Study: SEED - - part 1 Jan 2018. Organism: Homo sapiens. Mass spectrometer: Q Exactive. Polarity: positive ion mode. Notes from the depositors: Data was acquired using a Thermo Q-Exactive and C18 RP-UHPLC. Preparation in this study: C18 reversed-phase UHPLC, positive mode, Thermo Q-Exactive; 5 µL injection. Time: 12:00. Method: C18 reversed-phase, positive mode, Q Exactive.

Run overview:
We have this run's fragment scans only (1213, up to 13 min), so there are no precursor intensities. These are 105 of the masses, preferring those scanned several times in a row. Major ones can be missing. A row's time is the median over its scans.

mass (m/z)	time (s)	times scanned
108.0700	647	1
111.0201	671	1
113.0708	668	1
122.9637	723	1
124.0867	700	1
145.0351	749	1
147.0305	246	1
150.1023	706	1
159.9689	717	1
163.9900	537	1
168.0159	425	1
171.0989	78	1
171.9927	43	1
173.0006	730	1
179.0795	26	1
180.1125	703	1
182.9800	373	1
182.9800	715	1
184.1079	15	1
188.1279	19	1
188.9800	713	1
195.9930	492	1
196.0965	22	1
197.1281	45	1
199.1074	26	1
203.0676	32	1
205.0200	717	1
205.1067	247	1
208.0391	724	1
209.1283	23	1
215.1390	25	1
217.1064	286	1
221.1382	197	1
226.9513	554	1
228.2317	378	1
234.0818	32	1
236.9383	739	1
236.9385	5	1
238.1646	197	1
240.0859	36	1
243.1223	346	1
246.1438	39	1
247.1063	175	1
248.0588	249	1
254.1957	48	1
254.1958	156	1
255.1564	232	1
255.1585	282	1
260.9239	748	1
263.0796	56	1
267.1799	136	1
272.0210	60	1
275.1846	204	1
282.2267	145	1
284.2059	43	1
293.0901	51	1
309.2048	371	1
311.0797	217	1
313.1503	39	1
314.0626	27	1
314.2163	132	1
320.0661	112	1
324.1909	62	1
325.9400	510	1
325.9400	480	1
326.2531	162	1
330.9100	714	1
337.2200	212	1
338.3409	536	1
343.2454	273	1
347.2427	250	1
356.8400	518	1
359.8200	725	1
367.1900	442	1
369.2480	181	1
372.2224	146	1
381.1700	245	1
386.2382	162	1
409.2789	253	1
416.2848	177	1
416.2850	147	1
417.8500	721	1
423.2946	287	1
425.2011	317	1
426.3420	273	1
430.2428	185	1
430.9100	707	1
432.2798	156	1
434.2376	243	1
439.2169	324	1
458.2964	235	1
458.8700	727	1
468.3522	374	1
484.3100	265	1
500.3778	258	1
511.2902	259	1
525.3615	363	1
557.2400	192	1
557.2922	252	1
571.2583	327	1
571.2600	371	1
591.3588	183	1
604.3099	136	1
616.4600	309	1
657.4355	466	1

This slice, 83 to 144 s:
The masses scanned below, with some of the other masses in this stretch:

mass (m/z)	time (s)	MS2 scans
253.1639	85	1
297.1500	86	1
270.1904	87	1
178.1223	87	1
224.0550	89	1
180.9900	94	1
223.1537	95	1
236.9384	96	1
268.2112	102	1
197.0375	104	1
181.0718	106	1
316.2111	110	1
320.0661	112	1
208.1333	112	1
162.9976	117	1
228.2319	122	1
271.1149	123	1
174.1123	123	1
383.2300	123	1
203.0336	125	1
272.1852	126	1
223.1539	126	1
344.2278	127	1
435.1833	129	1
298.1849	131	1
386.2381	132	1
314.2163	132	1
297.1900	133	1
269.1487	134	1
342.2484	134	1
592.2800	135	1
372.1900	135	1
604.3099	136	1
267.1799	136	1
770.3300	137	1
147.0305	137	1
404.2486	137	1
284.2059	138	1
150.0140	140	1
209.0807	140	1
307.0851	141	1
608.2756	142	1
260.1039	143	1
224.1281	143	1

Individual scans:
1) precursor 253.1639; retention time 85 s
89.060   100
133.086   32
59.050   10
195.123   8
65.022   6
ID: C11H25O6+; most likely C11H24O6 as [M+H]+. No structure assigned. Class: Organooxygen compounds.
Peak assignments:
- 59.050: C3H7O+
- 65.022: CH5O3+
- 89.060: C4H9O2+
- 133.086: C6H13O3+
- 195.123: C8H19O5+
Structure candidates for C11H24O6 [M+H]+, most likely first:
- CC(CO)OCCOCCOCCOCCO (in silico): 0.11
- something else: 0.89

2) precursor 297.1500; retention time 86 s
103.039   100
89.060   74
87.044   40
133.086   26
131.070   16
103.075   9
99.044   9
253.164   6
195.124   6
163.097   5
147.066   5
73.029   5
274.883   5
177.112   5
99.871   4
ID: Reads as magnesium adduct ion (MgC10H24N3O4Na+).

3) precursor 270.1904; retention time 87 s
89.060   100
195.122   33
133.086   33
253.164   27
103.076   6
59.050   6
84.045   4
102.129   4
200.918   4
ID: Appears at about the same time as scan 1, and the two masses fit one molecule, C11H24O6, as [M+H]+ there and [M+NH4]+ here. So this ion is probably C11H28NO6+.
Peak assignments:
- 59.050: C3H7O+
- 89.060: C4H9O2+
- 103.076: C5H11O2+
- 133.086: C6H13O3+
- 195.122: C8H19O5+
- 253.164: C11H25O6+
Structure candidates for C11H24O6 [M+NH4]+, most likely first:
- CC(CO)OCCOCCOCCOCCO (in silico): 0.10
- CC(O)COCCOCCOCCOCCO: 0.10
- 2,5,8,11,14-Pentaoxahexadecan-16-ol, COCCOCCOCCOCCOCCO: 0.07
- something else: 0.73

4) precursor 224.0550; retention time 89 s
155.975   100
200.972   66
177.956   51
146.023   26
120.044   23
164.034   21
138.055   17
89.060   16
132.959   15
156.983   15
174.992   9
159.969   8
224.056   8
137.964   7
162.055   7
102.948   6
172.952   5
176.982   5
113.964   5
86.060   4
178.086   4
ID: Best ion formula, uncertain: C10H10NO5+. Some main peaks are unassigned, so the spectrum may be mixed.

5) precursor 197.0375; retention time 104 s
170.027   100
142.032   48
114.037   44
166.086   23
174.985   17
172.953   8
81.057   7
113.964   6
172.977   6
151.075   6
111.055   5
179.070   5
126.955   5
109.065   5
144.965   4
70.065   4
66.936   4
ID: Best ion formula, uncertain: C8H9N2O2S+.
Peak assignments:
- 109.065: C7H9O+
- 111.055: C5H7N2O+
- 113.964: C3NO2S+
- 114.037: C5H8NS+
- 142.032: C6H8NOS+
- 170.027: C7H8NO2S+

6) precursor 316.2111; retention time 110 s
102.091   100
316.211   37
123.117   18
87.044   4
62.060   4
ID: C16H30NO5+; most likely C16H29NO5 as [M+H]+. No structure assigned.
Peak assignments:
- 62.060: C2H8NO+
- 87.044: C4H7O2+
- 102.091: C5H12NO+
- 123.117: C9H15+
- 316.211: C16H30NO5+ (precursor)
Structure candidates for C16H29NO5 [M+H]+, most likely first:
- COC(=O)CCC(=O)OCCN1C(C)(C)CC(O)CC1(C)C: 0.10
- CC1(C)CC(OC(=O)CCCC(=O)O)CC(C)(C)N1CCO (in silico): 0.04
- COC(=O)CCC(=O)OC1CC(C)(C)N(CCO)C(C)(C)C1 (in silico): 0.04
- something else: 0.82

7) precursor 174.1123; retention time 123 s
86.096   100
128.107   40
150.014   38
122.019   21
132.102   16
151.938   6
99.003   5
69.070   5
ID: C8H16NO3+; most likely C8H15NO3 as [M+H]+. No structure assigned. Class: Carboxylic acids and derivatives.
Peak assignments:
- 69.070: C5H9+
- 86.096: C5H12N+
- 128.107: C7H14NO+
- 132.102: C6H14NO2+
Structure candidates for C8H15NO3 [M+H]+, most likely first:
- N-acetyl-l-leucine, CC(=O)NC(CC(C)C)C(=O)O: 0.19
- N-Acetyl-allo-isoleucine, CCC(C)C(NC(C)=O)C(=O)O: 0.12
- N-acetyl-d-norleucine, CCCCC(NC(C)=O)C(=O)O: 0.10
- something else: 0.59

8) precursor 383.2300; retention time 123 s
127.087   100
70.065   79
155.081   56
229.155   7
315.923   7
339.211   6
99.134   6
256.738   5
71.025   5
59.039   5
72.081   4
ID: C18H31N4O5+; most likely C18H30N4O5 as [M+H]+. No structure assigned. Class: Polypeptides.
Peak assignments:
- 70.065: C4H8N+
- 71.025: C2H3N2O+
- 72.081: C4H10N+
- 127.087: C6H11N2O+
- 155.081: C7H11N2O2+
- 229.155: C11H21N2O3+
Structure candidates for C18H30N4O5 [M+H]+, most likely first:
- CC(C)CC(NC(=O)C1CCCN1C(=O)C1CCCN1C(=O)CN)C(=O)O (in silico): 0.10
- CCC(C)C(NC(=O)C1CCCN1C(=O)C1CCCN1C(=O)CN)C(=O)O (in silico): 0.06
- something else: 0.84

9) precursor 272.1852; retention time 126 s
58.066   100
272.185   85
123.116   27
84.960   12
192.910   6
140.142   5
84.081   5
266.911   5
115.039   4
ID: C14H26NO4+; most likely C14H25NO4 as [M+H]+. No structure assigned. Class: Fatty Acyls.
Peak assignments:
- 58.066: C3H8N+
- 84.081: C5H10N+
- 115.039: C5H7O3+
- 123.116: C9H15+
- 140.142: C9H18N+
- 272.185: C14H26NO4+ (precursor)
Structure candidates for C14H25NO4 [M+H]+, most likely first:
- COC(=O)CCC(=O)OC1CC(C)(C)NC(C)(C)C1: 0.25
- CC1(C)CC(OC(=O)CCCC(=O)O)CC(C)(C)N1: 0.23
- CC(CC(=O)OC1CC(C)(C)NC(C)(C)C1)C(=O)O: 0.04
- something else: 0.48

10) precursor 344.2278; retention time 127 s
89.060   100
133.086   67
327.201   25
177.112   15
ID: [M+NH4]+ of C14H30O8: heptaethylene glycol, OCCOCCOCCOCCOCCOCCOCCO.
Peak assignments:
- 89.060: C4H9O2+ (piece *CCOCCO)
- 133.086: C6H13O3+ (piece *CCOCCOCCO)
- 177.112: C8H17O4+ (piece *CCOCCOCCOCCO)
- 327.201: C14H31O8+
Structure candidates for C14H30O8 [M+NH4]+, most likely first:
- heptaethylene glycol, OCCOCCOCCOCCOCCOCCOCCO: 0.96
- something else: 0.04

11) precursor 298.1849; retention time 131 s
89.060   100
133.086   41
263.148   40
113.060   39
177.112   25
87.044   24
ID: C12H28NO7+; most likely C12H24O7 as [M+NH4]+. No structure assigned. Class: Organooxygen compounds.
Peak assignments:
- 87.044: C4H7O2+
- 89.060: C4H9O2+
- 113.060: C6H9O2+
- 133.086: C6H13O3+
- 177.112: C8H17O4+
- 263.148: C12H23O6+
Structure candidates for C12H24O7 [M+NH4]+, most likely first:
- O=CCOCCOCCOCCOCCOCCO: 0.15
- 1,4,7,10,13,16-hexaoxacyclooctadecan-2-ol, OC1COCCOCCOCCOCCOCCO1: 0.08
- 1,4,7,10,13-pentaoxacycloheptadecane-15,16-diol, OC1COCCOCCOCCOCCOCC1O: 0.07
- O=C(CCCO)OCCOCCOCCOCCO (in silico): 0.06
- something else: 0.64

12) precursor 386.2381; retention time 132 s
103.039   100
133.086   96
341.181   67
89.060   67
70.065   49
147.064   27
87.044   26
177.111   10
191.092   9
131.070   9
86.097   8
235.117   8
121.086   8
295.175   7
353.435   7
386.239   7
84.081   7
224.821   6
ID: Ion formula C16H36NO9+; adduct and structure open.
Peak assignments:
- 87.044: C4H7O2+
- 89.060: C4H9O2+
- 103.039: C4H7O3+
- 121.086: C5H13O3+
- 131.070: C6H11O3+
- 133.086: C6H13O3+
- 147.064: C6H11O4+
- 177.111: C8H17O4+
- 191.092: C8H15O5+
- 295.175: C13H27O7+
- 341.181: C14H29O9+
- 386.239: C16H36NO9+ (precursor)

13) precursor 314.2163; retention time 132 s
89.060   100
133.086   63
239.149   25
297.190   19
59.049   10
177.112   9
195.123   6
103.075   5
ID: C13H32NO7+; most likely C13H28O7 as [M+NH4]+. No structure assigned. Class: Organooxygen compounds.
Peak assignments:
- 59.049: C3H7O+
- 89.060: C4H9O2+
- 103.075: C5H11O2+
- 133.086: C6H13O3+
- 195.123: C8H19O5+
- 239.149: C10H23O6+
- 297.190: C13H29O7+

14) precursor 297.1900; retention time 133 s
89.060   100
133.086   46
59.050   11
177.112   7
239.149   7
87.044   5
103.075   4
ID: Comes out with scan 13, and together they fit one molecule, C13H28O7, as [M+NH4]+ there and [M+H]+ here. That would make the ion C13H29O7+.
Peak assignments:
- 59.050: C3H7O+
- 87.044: C4H7O2+
- 89.060: C4H9O2+
- 103.075: C5H11O2+
- 133.086: C6H13O3+
- 177.112: C8H17O4+
- 239.149: C10H23O6+
Structure candidates for C13H28O7 [M+H]+, most likely first:
- hexaethylene glycol monomethyl ether, COCCOCCOCCOCCOCCOCCO: 0.19
- CC(CO)OCCOCCOCCOCCOCCO (in silico): 0.11
- OCCCOCCOCCOCCOCCOCCO: 0.10
- CC(O)COCCOCCOCCOCCOCCO: 0.09
- something else: 0.51

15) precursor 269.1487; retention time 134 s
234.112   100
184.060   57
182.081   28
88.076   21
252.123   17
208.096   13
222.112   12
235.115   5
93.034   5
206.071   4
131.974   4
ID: C13H21N2O4+ fits the precursor's mass; [M+H]+ of C13H20N2O4. Structure not assigned.
Peak assignments:
- 88.076: C4H10NO+
- 93.034: C6H5O+
- 182.081: C9H12NO3+
- 184.060: C8H10NO4+
- 208.096: C11H14NO3+
- 222.112: C12H16NO3+
- 234.112: C13H16NO3+
- 252.123: C13H18NO4+

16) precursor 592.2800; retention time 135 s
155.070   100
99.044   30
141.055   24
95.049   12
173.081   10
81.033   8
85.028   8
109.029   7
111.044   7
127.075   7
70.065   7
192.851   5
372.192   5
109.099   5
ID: C23H46NO16+; most likely C23H42O16 as [M+NH4]+. No structure assigned.
Peak assignments:
- 81.033: C5H5O+
- 85.028: C4H5O2+
- 95.049: C6H7O+
- 99.044: C5H7O2+
- 109.029: C6H5O2+
- 111.044: C6H7O2+
- 127.075: C7H11O2+
- 141.055: C7H9O3+
- 155.070: C8H11O3+
- 173.081: C8H13O4+

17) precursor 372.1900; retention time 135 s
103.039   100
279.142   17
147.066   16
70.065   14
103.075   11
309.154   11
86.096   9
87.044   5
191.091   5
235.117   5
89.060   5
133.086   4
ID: Low-mass fragments fit 103.075 C5H11O2+, 103.039 C4H7O3+, 87.044 C4H7O2+, 86.096 C5H12N+, 70.065 C4H8N+.

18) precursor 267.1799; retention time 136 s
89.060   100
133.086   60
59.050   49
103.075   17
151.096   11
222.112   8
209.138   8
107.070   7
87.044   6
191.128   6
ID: C12H27O6+; most likely C12H26O6 as [M+H]+. No structure assigned. Class: Organooxygen compounds.
Peak assignments:
- 59.050: C3H7O+
- 87.044: C4H7O2+
- 89.060: C4H9O2+
- 103.075: C5H11O2+
- 107.070: C4H11O3+
- 133.086: C6H13O3+
- 151.096: C6H15O4+
- 191.128: C9H19O4+
- 209.138: C9H21O5+
Structure candidates for C12H26O6 [M+H]+, most likely first:
- CC(O)COCCOCCOCCOCC(C)O: 0.08
- CC(CO)OCCOCCOCCOC(C)CO: 0.05
- OCCCOCCOCCOCCOCCCO: 0.05
- CC(CO)OCC(C)OCCOCCOCCO (in silico): 0.04
- CC(O)COC(C)COCCOCCOCCO (in silico): 0.03
- something else: 0.75

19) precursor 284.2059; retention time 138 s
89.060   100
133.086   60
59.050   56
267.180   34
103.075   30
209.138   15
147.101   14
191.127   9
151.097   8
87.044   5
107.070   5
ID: Appears at about the same time as scan 18, and together they fit one molecule, C12H26O6, as [M+H]+ there and [M+NH4]+ here. That would make the ion C12H30NO6+.
Peak assignments:
- 59.050: C3H7O+
- 87.044: C4H7O2+
- 89.060: C4H9O2+
- 103.075: C5H11O2+
- 107.070: C4H11O3+
- 133.086: C6H13O3+
- 147.101: C7H15O3+
- 151.097: C6H15O4+
- 191.127: C9H19O4+
- 209.138: C9H21O5+
- 267.180: C12H27O6+
Structure candidates for C12H26O6 [M+NH4]+, most likely first:
- CC(CO)OCC(C)OCCOCCOCCO (in silico): 0.05
- CC(O)COC(C)COCCOCCOCCO (in silico): 0.05
- COCCOCCOCCOCCOC(C)CO: 0.03
- something else: 0.87

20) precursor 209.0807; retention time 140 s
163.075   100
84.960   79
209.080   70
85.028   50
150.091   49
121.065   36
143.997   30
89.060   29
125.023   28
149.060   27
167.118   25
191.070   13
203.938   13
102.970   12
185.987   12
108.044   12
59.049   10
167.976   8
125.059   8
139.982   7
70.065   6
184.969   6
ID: C11H13O4+; most likely C11H12O4 as [M+H]+. No structure assigned.
Peak assignments:
- 59.049: C3H7O+
- 85.028: C4H5O2+
- 89.060: C4H9O2+
- 121.065: C8H9O+
- 125.023: C6H5O3+
- 125.059: C7H9O2+
- 149.060: C9H9O2+
- 163.075: C10H11O2+
- 191.070: C11H11O3+
- 209.080: C11H13O4+ (precursor)

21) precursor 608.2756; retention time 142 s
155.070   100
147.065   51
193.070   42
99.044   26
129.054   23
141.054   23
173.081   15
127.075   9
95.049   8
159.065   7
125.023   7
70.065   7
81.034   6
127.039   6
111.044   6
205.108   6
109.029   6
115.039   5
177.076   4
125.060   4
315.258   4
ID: Low-mass fragments fit 159.065 C7H11O4+, 155.070 C8H11O3+, 147.065 C6H11O4+, 141.054 C7H9O3+, 129.054 C6H9O3+, 127.075 C7H11O2+, 127.039 C6H7O3+, 125.023 C6H5O3+, 115.039 C5H7O3+, 111.044 C6H7O2+, 109.029 C6H5O2+, 99.044 C5H7O2+, 95.049 C6H7O+, 81.034 C5H5O+, 70.065 C4H8N+.

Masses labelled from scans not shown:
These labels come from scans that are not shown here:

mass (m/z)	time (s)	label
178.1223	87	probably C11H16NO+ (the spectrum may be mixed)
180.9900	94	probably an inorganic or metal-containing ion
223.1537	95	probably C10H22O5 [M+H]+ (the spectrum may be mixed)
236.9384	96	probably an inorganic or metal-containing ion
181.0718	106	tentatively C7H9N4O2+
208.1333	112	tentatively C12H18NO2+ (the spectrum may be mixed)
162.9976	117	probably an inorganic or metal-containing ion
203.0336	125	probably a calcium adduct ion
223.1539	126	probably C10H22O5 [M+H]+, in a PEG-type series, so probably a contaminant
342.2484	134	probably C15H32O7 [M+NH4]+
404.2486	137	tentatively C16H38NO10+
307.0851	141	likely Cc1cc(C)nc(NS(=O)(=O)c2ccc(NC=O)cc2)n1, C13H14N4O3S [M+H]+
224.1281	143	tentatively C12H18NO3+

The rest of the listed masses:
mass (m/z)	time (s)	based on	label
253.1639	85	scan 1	probably C11H24O6 [M+H]+
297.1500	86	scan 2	probably a magnesium adduct ion
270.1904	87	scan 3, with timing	probably [M+NH4]+ of the molecule that gives 253.1639 (C11H24O6)
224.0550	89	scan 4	tentatively C10H10NO5+ (the spectrum may be mixed)
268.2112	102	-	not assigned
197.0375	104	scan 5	tentatively C8H9N2O2S+
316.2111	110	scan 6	probably C16H29NO5 [M+H]+
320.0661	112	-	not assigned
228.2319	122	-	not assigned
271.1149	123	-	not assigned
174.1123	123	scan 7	probably C8H15NO3 [M+H]+
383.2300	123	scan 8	probably C18H30N4O5 [M+H]+
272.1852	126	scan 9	probably C14H25NO4 [M+H]+
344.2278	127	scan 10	heptaethylene glycol, C14H30O8 [M+NH4]+, usually a lab contaminant
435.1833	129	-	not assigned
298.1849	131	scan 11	probably C12H24O7 [M+NH4]+
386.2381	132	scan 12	C16H36NO9+
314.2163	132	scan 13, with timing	probably [M+NH4]+ of the molecule that gives 297.1900 (C13H28O7)
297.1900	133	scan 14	probably C13H28O7 [M+H]+
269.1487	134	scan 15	probably C13H20N2O4 [M+H]+
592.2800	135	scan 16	probably C23H42O16 [M+NH4]+
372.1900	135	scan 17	not assigned
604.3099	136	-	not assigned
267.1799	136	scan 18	probably C12H26O6 [M+H]+, in a PEG-type series, so probably a contaminant
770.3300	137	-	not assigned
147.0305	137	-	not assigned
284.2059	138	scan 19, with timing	probably [M+NH4]+ of the molecule that gives 267.1799 (C12H26O6), in a PEG-type series, so probably a contaminant
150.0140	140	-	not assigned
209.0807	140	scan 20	probably C11H12O4 [M+H]+
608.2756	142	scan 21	not assigned
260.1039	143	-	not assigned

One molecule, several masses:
- At 85 s, 2 masses probably come from one molecule, C11H24O6: 253.1639 [M+H]+ and 270.1904 [M+NH4]+.
- At 133 s, 2 masses probably come from one molecule, C13H28O7: 297.1900 [M+H]+ and 314.2163 [M+NH4]+.
- At 136 s, 2 masses probably come from one molecule, C12H26O6, in a PEG-type series, so probably a contaminant: 267.1799 [M+H]+ and 284.2059 [M+NH4]+.